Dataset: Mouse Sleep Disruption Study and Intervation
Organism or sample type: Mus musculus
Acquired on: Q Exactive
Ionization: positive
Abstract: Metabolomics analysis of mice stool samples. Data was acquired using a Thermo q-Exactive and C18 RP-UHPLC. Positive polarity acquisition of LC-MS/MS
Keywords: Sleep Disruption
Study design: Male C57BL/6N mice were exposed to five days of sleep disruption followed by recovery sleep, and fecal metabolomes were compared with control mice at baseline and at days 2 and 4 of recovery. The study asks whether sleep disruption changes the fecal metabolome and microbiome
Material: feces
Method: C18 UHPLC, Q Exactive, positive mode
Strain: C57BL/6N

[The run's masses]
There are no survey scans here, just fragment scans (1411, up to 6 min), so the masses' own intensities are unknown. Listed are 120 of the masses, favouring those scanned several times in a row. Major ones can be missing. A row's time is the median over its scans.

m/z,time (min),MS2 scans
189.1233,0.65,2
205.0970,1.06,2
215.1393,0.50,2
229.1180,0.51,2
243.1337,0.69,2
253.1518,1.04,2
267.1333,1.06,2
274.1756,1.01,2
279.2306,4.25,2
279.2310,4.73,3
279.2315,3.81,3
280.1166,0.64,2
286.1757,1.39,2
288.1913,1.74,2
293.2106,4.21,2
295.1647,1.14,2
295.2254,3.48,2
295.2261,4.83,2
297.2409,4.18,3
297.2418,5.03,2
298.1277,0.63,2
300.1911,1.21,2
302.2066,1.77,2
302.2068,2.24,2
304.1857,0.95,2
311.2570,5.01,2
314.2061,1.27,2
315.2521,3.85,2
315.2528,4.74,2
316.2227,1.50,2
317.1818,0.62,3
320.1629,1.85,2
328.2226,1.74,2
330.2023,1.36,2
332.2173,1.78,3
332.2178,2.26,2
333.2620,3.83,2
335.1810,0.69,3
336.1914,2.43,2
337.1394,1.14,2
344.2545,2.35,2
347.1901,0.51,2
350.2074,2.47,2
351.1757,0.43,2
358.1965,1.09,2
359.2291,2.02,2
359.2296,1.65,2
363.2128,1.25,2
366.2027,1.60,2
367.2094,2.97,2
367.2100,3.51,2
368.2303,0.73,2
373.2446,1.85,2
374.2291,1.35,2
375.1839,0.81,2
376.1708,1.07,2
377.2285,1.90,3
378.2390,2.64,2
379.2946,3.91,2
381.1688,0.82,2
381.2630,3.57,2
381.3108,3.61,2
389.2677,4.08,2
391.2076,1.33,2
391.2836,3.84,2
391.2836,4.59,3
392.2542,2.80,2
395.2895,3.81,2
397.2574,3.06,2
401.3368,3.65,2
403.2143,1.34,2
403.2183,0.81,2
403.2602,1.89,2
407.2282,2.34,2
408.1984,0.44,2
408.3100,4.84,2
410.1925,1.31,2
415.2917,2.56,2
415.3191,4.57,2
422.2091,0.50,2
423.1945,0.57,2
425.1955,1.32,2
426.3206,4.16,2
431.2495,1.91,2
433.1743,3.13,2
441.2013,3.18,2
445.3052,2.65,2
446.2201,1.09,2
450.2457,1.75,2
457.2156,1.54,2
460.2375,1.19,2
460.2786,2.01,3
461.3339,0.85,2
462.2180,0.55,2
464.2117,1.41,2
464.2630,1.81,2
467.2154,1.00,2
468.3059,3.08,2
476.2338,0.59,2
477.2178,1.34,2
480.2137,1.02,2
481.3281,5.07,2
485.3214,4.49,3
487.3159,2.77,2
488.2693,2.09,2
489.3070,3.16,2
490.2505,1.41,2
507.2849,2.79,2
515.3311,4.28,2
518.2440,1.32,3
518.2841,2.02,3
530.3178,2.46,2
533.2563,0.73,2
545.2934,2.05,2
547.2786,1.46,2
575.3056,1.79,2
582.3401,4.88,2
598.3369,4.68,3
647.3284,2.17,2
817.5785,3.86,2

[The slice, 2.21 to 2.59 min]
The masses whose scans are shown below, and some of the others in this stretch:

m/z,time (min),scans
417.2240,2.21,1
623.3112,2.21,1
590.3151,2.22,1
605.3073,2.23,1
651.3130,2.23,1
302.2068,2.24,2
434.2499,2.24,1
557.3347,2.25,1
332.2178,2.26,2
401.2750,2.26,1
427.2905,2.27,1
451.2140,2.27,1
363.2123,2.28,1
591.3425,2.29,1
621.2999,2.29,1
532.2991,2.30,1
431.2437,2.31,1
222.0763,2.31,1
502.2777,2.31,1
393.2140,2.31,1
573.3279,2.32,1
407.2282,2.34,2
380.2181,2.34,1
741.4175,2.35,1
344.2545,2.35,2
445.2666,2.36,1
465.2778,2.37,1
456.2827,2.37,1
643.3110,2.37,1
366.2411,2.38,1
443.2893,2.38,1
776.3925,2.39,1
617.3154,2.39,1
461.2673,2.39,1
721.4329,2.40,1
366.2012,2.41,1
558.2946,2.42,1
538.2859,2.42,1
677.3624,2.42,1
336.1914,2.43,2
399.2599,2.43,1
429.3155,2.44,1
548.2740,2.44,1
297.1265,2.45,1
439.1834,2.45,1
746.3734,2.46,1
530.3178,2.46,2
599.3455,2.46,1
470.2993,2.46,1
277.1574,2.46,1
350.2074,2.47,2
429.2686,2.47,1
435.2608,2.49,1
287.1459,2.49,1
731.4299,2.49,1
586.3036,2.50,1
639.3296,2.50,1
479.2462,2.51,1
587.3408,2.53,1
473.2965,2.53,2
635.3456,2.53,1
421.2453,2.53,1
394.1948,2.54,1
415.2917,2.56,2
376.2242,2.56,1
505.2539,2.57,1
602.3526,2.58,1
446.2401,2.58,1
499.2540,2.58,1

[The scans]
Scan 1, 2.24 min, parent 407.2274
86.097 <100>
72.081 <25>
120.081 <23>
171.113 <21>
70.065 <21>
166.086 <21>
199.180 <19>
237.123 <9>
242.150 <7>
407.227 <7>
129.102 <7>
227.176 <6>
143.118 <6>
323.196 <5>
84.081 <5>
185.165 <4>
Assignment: [M+H]+ of C20H30N4O5; a weak lead is Gln-Ile-Phe, CCC(C)C(NC(=O)C(N)CCC(N)=O)C(=O)NC(Cc1ccccc1)C(=O)O or something close to it. Estimated probability 0.52. Likely class: Polypeptides.
Candidates for C20H30N4O5 [M+H]+, with the chance of each:
0.25 Gln-Ile-Phe, CCC(C)C(NC(=O)C(N)CCC(N)=O)C(=O)NC(Cc1ccccc1)C(=O)O
0.08 Gln-Leu-Phe, CC(C)CC(NC(=O)C(N)CCC(N)=O)C(=O)NC(Cc1ccccc1)C(=O)O
0.67 not listed
Fragment ions:
70.065: C4H8N+
72.081: C4H10N+
84.081: C5H10N+
86.097: C5H12N+
143.118: C7H15N2O+
166.086: C9H12NO2+
171.113: C8H15N2O2+
185.165: C10H21N2O+
199.180: C11H23N2O+
227.176: C12H23N2O2+
237.123: C12H17N2O3+
242.150: C11H20N3O3+
323.196: C17H27N2O4+ loss of C3H4N2O
407.227: C20H31N4O5+ (precursor)

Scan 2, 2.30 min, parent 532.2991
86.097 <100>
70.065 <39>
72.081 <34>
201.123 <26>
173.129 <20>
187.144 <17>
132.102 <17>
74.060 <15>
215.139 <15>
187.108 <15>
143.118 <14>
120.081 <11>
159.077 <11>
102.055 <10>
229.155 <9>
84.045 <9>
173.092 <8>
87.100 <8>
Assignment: Best ion formula, uncertain: C23H42N5O9+. Estimated probability 0.61.
Fragment ions:
70.065: C4H8N+
72.081: C4H10N+
74.060: C3H8NO+
84.045: C4H6NO+
86.097: C5H12N+
102.055: C4H8NO2+
132.102: C6H14NO2+
143.118: C7H15N2O+
159.077: C6H11N2O3+
173.092: C7H13N2O3+
173.129: C8H17N2O2+
187.108: C8H15N2O3+
187.144: C9H19N2O2+
201.123: C9H17N2O3+
215.139: C10H19N2O3+
229.155: C11H21N2O3+

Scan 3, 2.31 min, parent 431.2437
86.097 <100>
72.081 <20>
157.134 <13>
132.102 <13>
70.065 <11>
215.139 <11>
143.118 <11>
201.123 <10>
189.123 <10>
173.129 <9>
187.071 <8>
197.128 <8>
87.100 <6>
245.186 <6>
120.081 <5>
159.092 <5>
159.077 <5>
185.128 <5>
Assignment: By mass alone: 86.097 C5H12N+, 72.081 C4H10N+, 70.065 C4H8N+. Commonly read as 86.097 (leucine or isoleucine immonium), though other structures fit. No confident formula. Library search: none.

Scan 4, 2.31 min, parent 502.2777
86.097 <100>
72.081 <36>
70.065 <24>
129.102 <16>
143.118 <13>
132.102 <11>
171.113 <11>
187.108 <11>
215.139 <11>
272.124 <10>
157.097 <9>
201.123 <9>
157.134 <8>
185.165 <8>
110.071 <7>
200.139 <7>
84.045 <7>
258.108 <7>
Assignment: By mass alone: 86.097 C5H12N+, 84.045 C4H6NO+, 72.081 C4H10N+, 70.065 C4H8N+. Commonly read as 86.097 (leucine or isoleucine immonium), 70.065 (proline immonium), though other structures fit. No confident formula. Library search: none.

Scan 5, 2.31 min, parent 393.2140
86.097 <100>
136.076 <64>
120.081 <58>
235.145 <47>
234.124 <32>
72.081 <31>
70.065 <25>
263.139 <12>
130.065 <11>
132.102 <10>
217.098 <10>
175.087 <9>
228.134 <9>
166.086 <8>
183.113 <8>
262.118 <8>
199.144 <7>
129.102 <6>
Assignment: [M+H]+ of C19H28N4O5; a weak lead is Asn-Leu-Phe, CC(C)CC(NC(=O)C(N)CC(N)=O)C(=O)NC(Cc1ccccc1)C(=O)O or something close to it. Estimated probability 0.52. Likely class: Polypeptides.
Fragment ions:
70.065: C4H8N+
72.081: C4H10N+
86.097: C5H12N+
130.065: C9H8N+
132.102: C6H14NO2+
136.076: C8H10NO+
166.086: C9H12NO2+
175.087: C10H11N2O+
183.113: C9H15N2O2+
199.144: C10H19N2O2+
217.098: C12H13N2O2+
228.134: C10H18N3O3+
234.124: C12H16N3O2+
235.145: C13H19N2O2+
262.118: C13H16N3O3+
263.139: C14H19N2O3+

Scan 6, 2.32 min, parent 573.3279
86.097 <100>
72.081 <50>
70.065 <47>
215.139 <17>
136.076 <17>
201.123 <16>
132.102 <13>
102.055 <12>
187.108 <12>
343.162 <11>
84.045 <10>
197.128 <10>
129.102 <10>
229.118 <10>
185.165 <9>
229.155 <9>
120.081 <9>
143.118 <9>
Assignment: Best ion formula, uncertain: C25H45N6O9+. Another ion of the same compound would help confirm this. Estimated probability 0.69.
Fragment ions:
70.065: C4H8N+
72.081: C4H10N+
84.045: C4H6NO+
86.097: C5H12N+
102.055: C4H8NO2+
132.102: C6H14NO2+
136.076: C8H10NO+
143.118: C7H15N2O+
185.165: C10H21N2O+
187.108: C8H15N2O3+
197.128: C10H17N2O2+
201.123: C9H17N2O3+
215.139: C10H19N2O3+
229.155: C11H21N2O3+
343.162: C14H23N4O6+

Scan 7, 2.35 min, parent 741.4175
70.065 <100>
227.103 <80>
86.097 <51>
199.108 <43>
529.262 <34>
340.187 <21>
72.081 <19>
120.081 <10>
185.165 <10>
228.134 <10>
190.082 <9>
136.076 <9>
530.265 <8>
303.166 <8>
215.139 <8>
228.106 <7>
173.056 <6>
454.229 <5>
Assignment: Likely formula C33H56N8O11 ([M+H]+, ion C33H57N8O11+). Estimated probability 0.74. Likely class: Polypeptides.
Fragment ions:
70.065: C4H8N+
72.081: C4H10N+
86.097: C5H12N+
136.076: C8H10NO+
185.165: C10H21N2O+
199.108: C9H15N2O3+
215.139: C10H19N2O3+
228.134: C10H18N3O3+

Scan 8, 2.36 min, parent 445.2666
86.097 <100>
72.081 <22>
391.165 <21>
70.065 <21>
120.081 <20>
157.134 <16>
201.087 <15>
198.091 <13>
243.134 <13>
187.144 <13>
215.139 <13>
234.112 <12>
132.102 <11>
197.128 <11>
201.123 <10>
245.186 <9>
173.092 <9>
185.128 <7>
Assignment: Likely formula C20H36N4O7 ([M+H]+, ion C20H37N4O7+). Estimated probability 0.89.
Candidates for C20H36N4O7 [M+H]+, with the chance of each:
0.10 CCC(C)C(NC(=O)C(C)NC(=O)C(CCC(=O)O)NC(=O)C(N)CC(C)C)C(=O)O (in silico)
0.90 not listed
Fragment ions:
70.065: C4H8N+
72.081: C4H10N+
86.097: C5H12N+
132.102: C6H14NO2+
157.134: C8H17N2O+
173.092: C7H13N2O3+
185.128: C9H17N2O2+
187.144: C9H19N2O2+
197.128: C10H17N2O2+
198.091: C13H12NO+
201.087: C8H13N2O4+
201.123: C9H17N2O3+
215.139: C10H19N2O3+
234.112: C13H16NO3+
243.134: C11H19N2O4+
245.186: C12H25N2O3+

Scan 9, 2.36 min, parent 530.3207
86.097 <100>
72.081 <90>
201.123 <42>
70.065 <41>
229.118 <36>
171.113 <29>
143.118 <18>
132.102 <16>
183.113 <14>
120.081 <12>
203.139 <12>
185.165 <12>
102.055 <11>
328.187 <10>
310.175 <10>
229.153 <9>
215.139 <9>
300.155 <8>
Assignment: Likely formula C24H43N5O8 ([M+H]+, ion C24H44N5O8+). Estimated probability 0.84. Likely class: Carboxylic acids and derivatives. A better scan would help confirm this.
Fragment ions:
70.065: C4H8N+
72.081: C4H10N+
86.097: C5H12N+
102.055: C4H8NO2+
132.102: C6H14NO2+
143.118: C7H15N2O+
171.113: C8H15N2O2+
183.113: C9H15N2O2+
185.165: C10H21N2O+
201.123: C9H17N2O3+
203.139: C9H19N2O3+
215.139: C10H19N2O3+
229.118: C10H17N2O4+
300.155: C13H22N3O5+
310.175: C15H24N3O4+
328.187: C15H26N3O5+

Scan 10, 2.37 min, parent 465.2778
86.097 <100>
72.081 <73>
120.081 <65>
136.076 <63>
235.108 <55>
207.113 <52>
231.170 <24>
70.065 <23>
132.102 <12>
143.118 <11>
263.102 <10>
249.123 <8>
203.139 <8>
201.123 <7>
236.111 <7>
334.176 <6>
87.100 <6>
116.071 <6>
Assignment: By mass alone: 116.071 C5H10NO2+, 86.097 C5H12N+, 72.081 C4H10N+, 70.065 C4H8N+. Commonly read as 86.097 (leucine or isoleucine immonium), 70.065 (proline immonium), though other structures fit. Candidate ion formulas, none certain: C25H41N2O4S+, score 0.17. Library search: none.

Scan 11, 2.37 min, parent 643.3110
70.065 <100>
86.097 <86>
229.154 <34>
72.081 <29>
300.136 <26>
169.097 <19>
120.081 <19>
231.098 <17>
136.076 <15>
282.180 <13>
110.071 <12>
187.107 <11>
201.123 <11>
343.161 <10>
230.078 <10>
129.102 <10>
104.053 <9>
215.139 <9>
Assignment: Best ion formula, uncertain: C28H47N6O9S+. Estimated probability 0.69.
Fragment ions:
70.065: C4H8N+
72.081: C4H10N+
86.097: C5H12N+
104.053: C4H10NS+
110.071: C5H8N3+
136.076: C8H10NO+
169.097: C8H13N2O2+
187.107: C8H15N2O3+
201.123: C9H17N2O3+
215.139: C10H19N2O3+
229.154: C11H21N2O3+
230.078: C8H12N3O5+
282.180: C14H24N3O3+
343.161: C14H23N4O6+

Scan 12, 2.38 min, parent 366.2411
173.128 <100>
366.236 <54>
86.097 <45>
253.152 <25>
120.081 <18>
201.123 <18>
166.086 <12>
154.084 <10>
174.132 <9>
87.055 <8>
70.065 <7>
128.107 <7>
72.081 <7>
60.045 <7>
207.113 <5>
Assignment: By mass alone: 87.055 C3H7N2O+, 86.097 C5H12N+, 72.081 C4H10N+, 70.065 C4H8N+, 60.045 C2H6NO+. Commonly read as 86.097 (leucine or isoleucine immonium), though other structures fit. No confident formula. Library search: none.

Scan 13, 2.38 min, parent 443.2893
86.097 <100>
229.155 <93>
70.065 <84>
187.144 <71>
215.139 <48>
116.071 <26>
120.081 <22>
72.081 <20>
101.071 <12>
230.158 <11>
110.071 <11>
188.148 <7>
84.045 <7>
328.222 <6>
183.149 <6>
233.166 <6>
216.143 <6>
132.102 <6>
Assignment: Likely formula C21H38N4O6 ([M+H]+, ion C21H39N4O6+). A better scan would help confirm this. Estimated probability 0.82.
Fragment ions:
70.065: C4H8N+
72.081: C4H10N+
84.045: C4H6NO+
86.097: C5H12N+
101.071: C4H9N2O+
110.071: C5H8N3+
116.071: C5H10NO2+
132.102: C6H14NO2+
183.149: C10H19N2O+
187.144: C9H19N2O2+
215.139: C10H19N2O3+
229.155: C11H21N2O3+
233.166: C14H21N2O+
328.222: C16H30N3O4+

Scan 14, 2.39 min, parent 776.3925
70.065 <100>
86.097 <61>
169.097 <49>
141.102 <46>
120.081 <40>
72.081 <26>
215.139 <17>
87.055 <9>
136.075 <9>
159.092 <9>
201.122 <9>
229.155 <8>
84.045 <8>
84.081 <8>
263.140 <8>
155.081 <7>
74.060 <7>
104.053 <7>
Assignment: By mass alone: 87.055 C3H7N2O+, 86.097 C5H12N+, 84.081 C5H10N+, 84.045 C4H6NO+, 74.060 C3H8NO+, 72.081 C4H10N+, 70.065 C4H8N+. Commonly read as 86.097 (leucine or isoleucine immonium), 70.065 (proline immonium), though other structures fit. No confident formula. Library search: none.

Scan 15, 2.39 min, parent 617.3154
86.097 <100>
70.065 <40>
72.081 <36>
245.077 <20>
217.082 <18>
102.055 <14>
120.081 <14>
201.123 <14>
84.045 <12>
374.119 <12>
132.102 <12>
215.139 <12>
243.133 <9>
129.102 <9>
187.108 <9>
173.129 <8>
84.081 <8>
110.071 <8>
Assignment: Best ion formula, uncertain: C26H45N6O11+. This spectrum alone may not be enough to confirm it. Estimated probability 0.78.
Fragment ions:
70.065: C4H8N+
72.081: C4H10N+
84.045: C4H6NO+
84.081: C5H10N+
86.097: C5H12N+
102.055: C4H8NO2+
110.071: C5H8N3+
132.102: C6H14NO2+
173.129: C8H17N2O2+
187.108: C8H15N2O3+
201.123: C9H17N2O3+
215.139: C10H19N2O3+
243.133: C11H19N2O4+
374.119: C14H20N3O9+

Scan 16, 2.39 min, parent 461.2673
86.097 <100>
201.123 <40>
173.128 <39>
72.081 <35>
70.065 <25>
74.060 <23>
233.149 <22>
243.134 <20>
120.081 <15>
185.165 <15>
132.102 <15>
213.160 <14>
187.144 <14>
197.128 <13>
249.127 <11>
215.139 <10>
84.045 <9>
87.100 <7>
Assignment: By mass alone: 86.097 C5H12N+, 84.045 C4H6NO+, 74.060 C3H8NO+, 72.081 C4H10N+, 70.065 C4H8N+. Commonly read as 86.097 (leucine or isoleucine immonium), 70.065 (proline immonium), though other structures fit. Candidate ion formulas, none certain: C22H41N2O6S+, score 0.11. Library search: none.

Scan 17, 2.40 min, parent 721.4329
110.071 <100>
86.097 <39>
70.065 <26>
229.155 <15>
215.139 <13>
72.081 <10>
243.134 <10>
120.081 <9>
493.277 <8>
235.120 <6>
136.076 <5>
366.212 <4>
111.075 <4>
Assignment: By mass alone: 86.097 C5H12N+, 72.081 C4H10N+, 70.065 C4H8N+. Commonly read as 86.097 (leucine or isoleucine immonium), 70.065 (proline immonium), though other structures fit. No confident formula. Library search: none.

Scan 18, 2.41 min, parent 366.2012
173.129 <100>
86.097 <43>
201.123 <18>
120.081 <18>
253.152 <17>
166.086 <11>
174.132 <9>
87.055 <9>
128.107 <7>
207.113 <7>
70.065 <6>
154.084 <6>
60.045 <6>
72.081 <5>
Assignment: [M+H]+ of C18H27N3O5; a weak lead is Ser-Leu-Phe, CC(C)CC(NC(=O)C(N)CO)C(=O)NC(Cc1ccccc1)C(=O)O or something close to it. Estimated probability 0.53. Likely class: Polypeptides.
Candidates for C18H27N3O5 [M+H]+, with the chance of each:
0.26 Ser-Leu-Phe, CC(C)CC(NC(=O)C(N)CO)C(=O)NC(Cc1ccccc1)C(=O)O
0.07 Ser-Ile-Phe, CCC(C)C(NC(=O)C(N)CO)C(=O)NC(Cc1ccccc1)C(=O)O
0.67 not listed
Fragment ions:
60.045: C2H6NO+
70.065: C4H8N+
72.081: C4H10N+
86.097: C5H12N+
87.055: C3H7N2O+
128.107: C7H14NO+
166.086: C9H12NO2+
173.129: C8H17N2O2+
201.123: C9H17N2O3+
207.113: C11H15N2O2+

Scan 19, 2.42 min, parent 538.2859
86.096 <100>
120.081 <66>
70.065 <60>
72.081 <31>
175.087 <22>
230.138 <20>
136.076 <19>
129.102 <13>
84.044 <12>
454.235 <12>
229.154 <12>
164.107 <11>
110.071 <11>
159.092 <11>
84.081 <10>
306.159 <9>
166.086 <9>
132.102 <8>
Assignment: Likely formula C23H41N5O8 ([M+Na]+, ion C23H41N5NaO8+). Another ion of the same compound would help confirm this. Estimated probability 0.83.
Fragment ions:
70.065: C4H8N+
72.081: C4H10N+
84.044: C4H6NO+
84.081: C5H10N+
86.096: C5H12N+
110.071: C5H8N3+
132.102: C6H14NO2+
136.076: C8H10NO+
159.092: C10H11N2+
164.107: C10H14NO+
166.086: C9H12NO2+
175.087: C10H11N2O+

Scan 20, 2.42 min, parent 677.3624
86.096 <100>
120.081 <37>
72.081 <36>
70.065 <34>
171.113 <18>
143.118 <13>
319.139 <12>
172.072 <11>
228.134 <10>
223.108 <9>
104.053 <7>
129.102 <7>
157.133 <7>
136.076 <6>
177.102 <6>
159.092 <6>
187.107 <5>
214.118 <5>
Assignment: By mass alone: 86.096 C5H12N+, 72.081 C4H10N+, 70.065 C4H8N+. Commonly read as 86.096 (leucine or isoleucine immonium), 70.065 (proline immonium), though other structures fit. No confident formula. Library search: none.

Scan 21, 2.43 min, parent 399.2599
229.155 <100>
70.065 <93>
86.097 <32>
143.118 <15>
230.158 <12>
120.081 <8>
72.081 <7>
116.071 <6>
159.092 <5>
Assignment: [M+H]+ of C19H34N4O5; a weak lead is CCC(C)C(NC(=O)C1CCCN1C(=O)C(NC(=O)C(C)N)C(C)C)C(=O)O or something close to it. Estimated probability 0.52.
Candidates for C19H34N4O5 [M+H]+, with the chance of each:
0.36 CCC(C)C(NC(=O)C1CCCN1C(=O)C(NC(=O)C(C)N)C(C)C)C(=O)O
0.03 CC(C)CC(NC(=O)C1CCCN1C(=O)C(NC(=O)C(C)N)C(C)C)C(=O)O (in silico)
0.61 not listed
Fragment ions:
70.065: C4H8N+
72.081: C4H10N+
86.097: C5H12N+
116.071: C5H10NO2+
143.118: C7H15N2O+
159.092: C10H11N2+
229.155: C11H21N2O3+

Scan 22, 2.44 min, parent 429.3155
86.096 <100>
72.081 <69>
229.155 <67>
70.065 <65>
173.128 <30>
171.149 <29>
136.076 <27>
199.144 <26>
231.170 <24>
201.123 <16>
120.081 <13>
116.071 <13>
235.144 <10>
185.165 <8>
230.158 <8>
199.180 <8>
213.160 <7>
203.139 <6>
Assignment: By mass alone: 116.071 C5H10NO2+, 86.096 C5H12N+, 72.081 C4H10N+, 70.065 C4H8N+. Commonly read as 86.096 (leucine or isoleucine immonium), 70.065 (proline immonium), though other structures fit. No confident formula. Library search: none.

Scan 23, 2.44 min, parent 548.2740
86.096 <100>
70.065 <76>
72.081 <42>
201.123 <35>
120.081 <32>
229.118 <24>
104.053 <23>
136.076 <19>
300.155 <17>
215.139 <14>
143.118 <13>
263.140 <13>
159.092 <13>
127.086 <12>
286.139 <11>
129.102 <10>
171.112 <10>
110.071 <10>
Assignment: By mass alone: 86.096 C5H12N+, 72.081 C4H10N+, 70.065 C4H8N+. Commonly read as 86.096 (leucine or isoleucine immonium), 70.065 (proline immonium), though other structures fit. No confident formula. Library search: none.

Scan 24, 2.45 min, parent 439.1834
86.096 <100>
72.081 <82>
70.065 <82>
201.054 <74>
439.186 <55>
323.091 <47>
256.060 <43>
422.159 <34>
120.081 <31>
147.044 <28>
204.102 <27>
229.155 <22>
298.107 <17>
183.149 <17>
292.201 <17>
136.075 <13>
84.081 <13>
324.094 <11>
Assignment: Likely formula C24H26N2O6 ([M+H]+, ion C24H27N2O6+). A better scan would help confirm this. Estimated probability 0.76.
Fragment ions:
70.065: C4H8N+
72.081: C4H10N+
84.081: C5H10N+
86.096: C5H12N+
136.075: C8H10NO+
147.044: C9H7O2+
183.149: C10H19N2O+
201.054: C12H9O3+
204.102: C12H14NO2+
256.060: C14H10NO4+
298.107: C17H16NO4+
323.091: C19H15O5+
422.159: C24H24NO6+ loss of NH3
439.186: C24H27N2O6+ (precursor)

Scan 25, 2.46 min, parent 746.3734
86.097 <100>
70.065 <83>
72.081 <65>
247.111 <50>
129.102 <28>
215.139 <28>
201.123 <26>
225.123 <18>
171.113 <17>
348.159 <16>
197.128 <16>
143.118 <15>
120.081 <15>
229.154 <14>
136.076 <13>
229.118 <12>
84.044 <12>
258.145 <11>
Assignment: Best ion formula, uncertain: C32H56N7O11S+. Estimated probability 0.52.
Fragment ions:
70.065: C4H8N+
72.081: C4H10N+
84.044: C4H6NO+
86.097: C5H12N+
136.076: C8H10NO+
143.118: C7H15N2O+
171.113: C8H15N2O2+
197.128: C10H17N2O2+
201.123: C9H17N2O3+
215.139: C10H19N2O3+
225.123: C11H17N2O3+
229.154: C11H21N2O3+

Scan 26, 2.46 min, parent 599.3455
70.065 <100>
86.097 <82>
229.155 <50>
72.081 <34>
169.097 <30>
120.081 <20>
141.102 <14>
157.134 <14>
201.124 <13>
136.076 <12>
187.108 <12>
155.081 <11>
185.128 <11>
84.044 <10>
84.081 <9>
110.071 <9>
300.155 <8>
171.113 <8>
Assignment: By mass alone: 86.097 C5H12N+, 84.081 C5H10N+, 84.044 C4H6NO+, 72.081 C4H10N+, 70.065 C4H8N+. Commonly read as 86.097 (leucine or isoleucine immonium), 70.065 (proline immonium), though other structures fit. No confident formula. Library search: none.

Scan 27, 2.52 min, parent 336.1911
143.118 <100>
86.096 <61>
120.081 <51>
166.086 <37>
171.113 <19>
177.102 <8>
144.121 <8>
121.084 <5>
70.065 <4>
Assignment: [M+H]+ of C17H25N3O4; a weak lead is Gly-Leu-Phe, CC(C)CC(NC(=O)CN)C(=O)NC(Cc1ccccc1)C(=O)O or something close to it. Estimated probability 0.52.
Candidates for C17H25N3O4 [M+H]+, with the chance of each:
0.29 Gly-Leu-Phe, CC(C)CC(NC(=O)CN)C(=O)NC(Cc1ccccc1)C(=O)O
0.05 Gly-Phe-Leu, CC(C)CC(NC(=O)C(Cc1ccccc1)NC(=O)CN)C(=O)O
0.05 Gly-Phe-Ile, CCC(C)C(NC(=O)C(Cc1ccccc1)NC(=O)CN)C(=O)O
0.05 Gly-Ile-Phe, CCC(C)C(NC(=O)CN)C(=O)NC(Cc1ccccc1)C(=O)O
0.56 not listed
Fragment ions:
70.065: C4H8N+
86.096: C5H12N+
143.118: C7H15N2O+
166.086: C9H12NO2+
171.113: C8H15N2O2+
177.102: C10H13N2O+

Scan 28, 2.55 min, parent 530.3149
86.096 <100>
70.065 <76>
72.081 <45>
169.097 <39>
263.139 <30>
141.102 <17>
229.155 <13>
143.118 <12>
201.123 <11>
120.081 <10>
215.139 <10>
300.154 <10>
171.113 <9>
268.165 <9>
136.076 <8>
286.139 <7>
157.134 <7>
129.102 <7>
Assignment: Best ion formula, uncertain: C24H44N5O8+. A better scan would help confirm this. Estimated probability 0.58.
Fragment ions:
70.065: C4H8N+
72.081: C4H10N+
86.096: C5H12N+
136.076: C8H10NO+
141.102: C7H13N2O+
143.118: C7H15N2O+
157.134: C8H17N2O+
169.097: C8H13N2O2+
171.113: C8H15N2O2+
201.123: C9H17N2O3+
215.139: C10H19N2O3+
229.155: C11H21N2O3+
263.139: C14H19N2O3+
268.165: C13H22N3O3+
286.139: C12H20N3O5+
300.154: C13H22N3O5+

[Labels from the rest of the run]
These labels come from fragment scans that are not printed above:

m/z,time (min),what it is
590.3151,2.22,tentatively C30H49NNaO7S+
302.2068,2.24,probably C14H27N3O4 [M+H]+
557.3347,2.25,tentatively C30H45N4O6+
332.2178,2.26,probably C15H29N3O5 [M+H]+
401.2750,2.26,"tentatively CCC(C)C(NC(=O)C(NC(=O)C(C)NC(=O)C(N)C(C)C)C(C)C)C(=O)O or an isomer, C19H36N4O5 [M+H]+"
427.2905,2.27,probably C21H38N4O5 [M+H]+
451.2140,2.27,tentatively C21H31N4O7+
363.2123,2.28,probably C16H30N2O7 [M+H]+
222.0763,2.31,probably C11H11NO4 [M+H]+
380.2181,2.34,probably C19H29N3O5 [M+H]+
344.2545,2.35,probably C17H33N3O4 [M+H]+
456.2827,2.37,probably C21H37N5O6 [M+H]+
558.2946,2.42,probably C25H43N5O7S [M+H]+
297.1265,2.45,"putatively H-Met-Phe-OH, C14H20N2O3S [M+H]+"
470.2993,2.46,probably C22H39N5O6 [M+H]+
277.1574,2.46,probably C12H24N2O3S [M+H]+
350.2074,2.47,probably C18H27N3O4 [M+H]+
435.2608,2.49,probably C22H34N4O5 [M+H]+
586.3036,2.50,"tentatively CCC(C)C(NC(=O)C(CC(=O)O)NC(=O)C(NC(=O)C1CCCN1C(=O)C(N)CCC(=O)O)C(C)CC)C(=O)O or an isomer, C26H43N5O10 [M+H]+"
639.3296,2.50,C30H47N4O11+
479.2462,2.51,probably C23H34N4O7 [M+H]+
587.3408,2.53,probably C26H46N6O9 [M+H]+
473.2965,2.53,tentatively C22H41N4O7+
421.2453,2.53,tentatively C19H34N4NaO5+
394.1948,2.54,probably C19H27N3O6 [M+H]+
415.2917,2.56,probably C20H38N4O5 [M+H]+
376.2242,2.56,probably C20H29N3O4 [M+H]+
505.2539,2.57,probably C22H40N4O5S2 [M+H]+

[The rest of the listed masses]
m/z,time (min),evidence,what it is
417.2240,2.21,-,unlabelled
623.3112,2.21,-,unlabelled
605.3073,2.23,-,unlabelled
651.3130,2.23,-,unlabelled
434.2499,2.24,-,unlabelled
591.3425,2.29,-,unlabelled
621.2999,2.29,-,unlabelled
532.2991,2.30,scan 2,tentatively C23H42N5O9+
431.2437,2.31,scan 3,unlabelled
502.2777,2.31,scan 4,unlabelled
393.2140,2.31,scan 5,"tentatively Asn-Leu-Phe or an isomer, C19H28N4O5 [M+H]+"
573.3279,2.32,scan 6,tentatively C25H45N6O9+
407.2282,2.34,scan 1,"tentatively Gln-Ile-Phe or an isomer, C20H30N4O5 [M+H]+"
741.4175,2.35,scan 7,probably C33H56N8O11 [M+H]+
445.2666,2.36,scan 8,probably C20H36N4O7 [M+H]+
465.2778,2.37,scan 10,unlabelled
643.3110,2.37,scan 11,tentatively C28H47N6O9S+
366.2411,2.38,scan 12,unlabelled
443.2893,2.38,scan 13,probably C21H38N4O6 [M+H]+
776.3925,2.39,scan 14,unlabelled
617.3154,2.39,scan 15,tentatively C26H45N6O11+
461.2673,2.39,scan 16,unlabelled
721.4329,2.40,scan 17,unlabelled
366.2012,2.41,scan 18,"tentatively Ser-Leu-Phe or an isomer, C18H27N3O5 [M+H]+"
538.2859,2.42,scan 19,probably C23H41N5O8 [M+Na]+
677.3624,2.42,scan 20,unlabelled
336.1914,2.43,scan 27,"tentatively Gly-Leu-Phe or an isomer, C17H25N3O4 [M+H]+"
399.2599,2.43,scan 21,"tentatively CCC(C)C(NC(=O)C1CCCN1C(=O)C(NC(=O)C(C)N)C(C)C)C(=O)O or an isomer, C19H34N4O5 [M+H]+"
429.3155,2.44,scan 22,unlabelled
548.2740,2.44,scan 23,unlabelled
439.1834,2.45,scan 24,probably C24H26N2O6 [M+H]+
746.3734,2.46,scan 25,tentatively C32H56N7O11S+
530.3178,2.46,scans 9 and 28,probably C24H43N5O8 [M+H]+
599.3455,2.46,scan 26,unlabelled
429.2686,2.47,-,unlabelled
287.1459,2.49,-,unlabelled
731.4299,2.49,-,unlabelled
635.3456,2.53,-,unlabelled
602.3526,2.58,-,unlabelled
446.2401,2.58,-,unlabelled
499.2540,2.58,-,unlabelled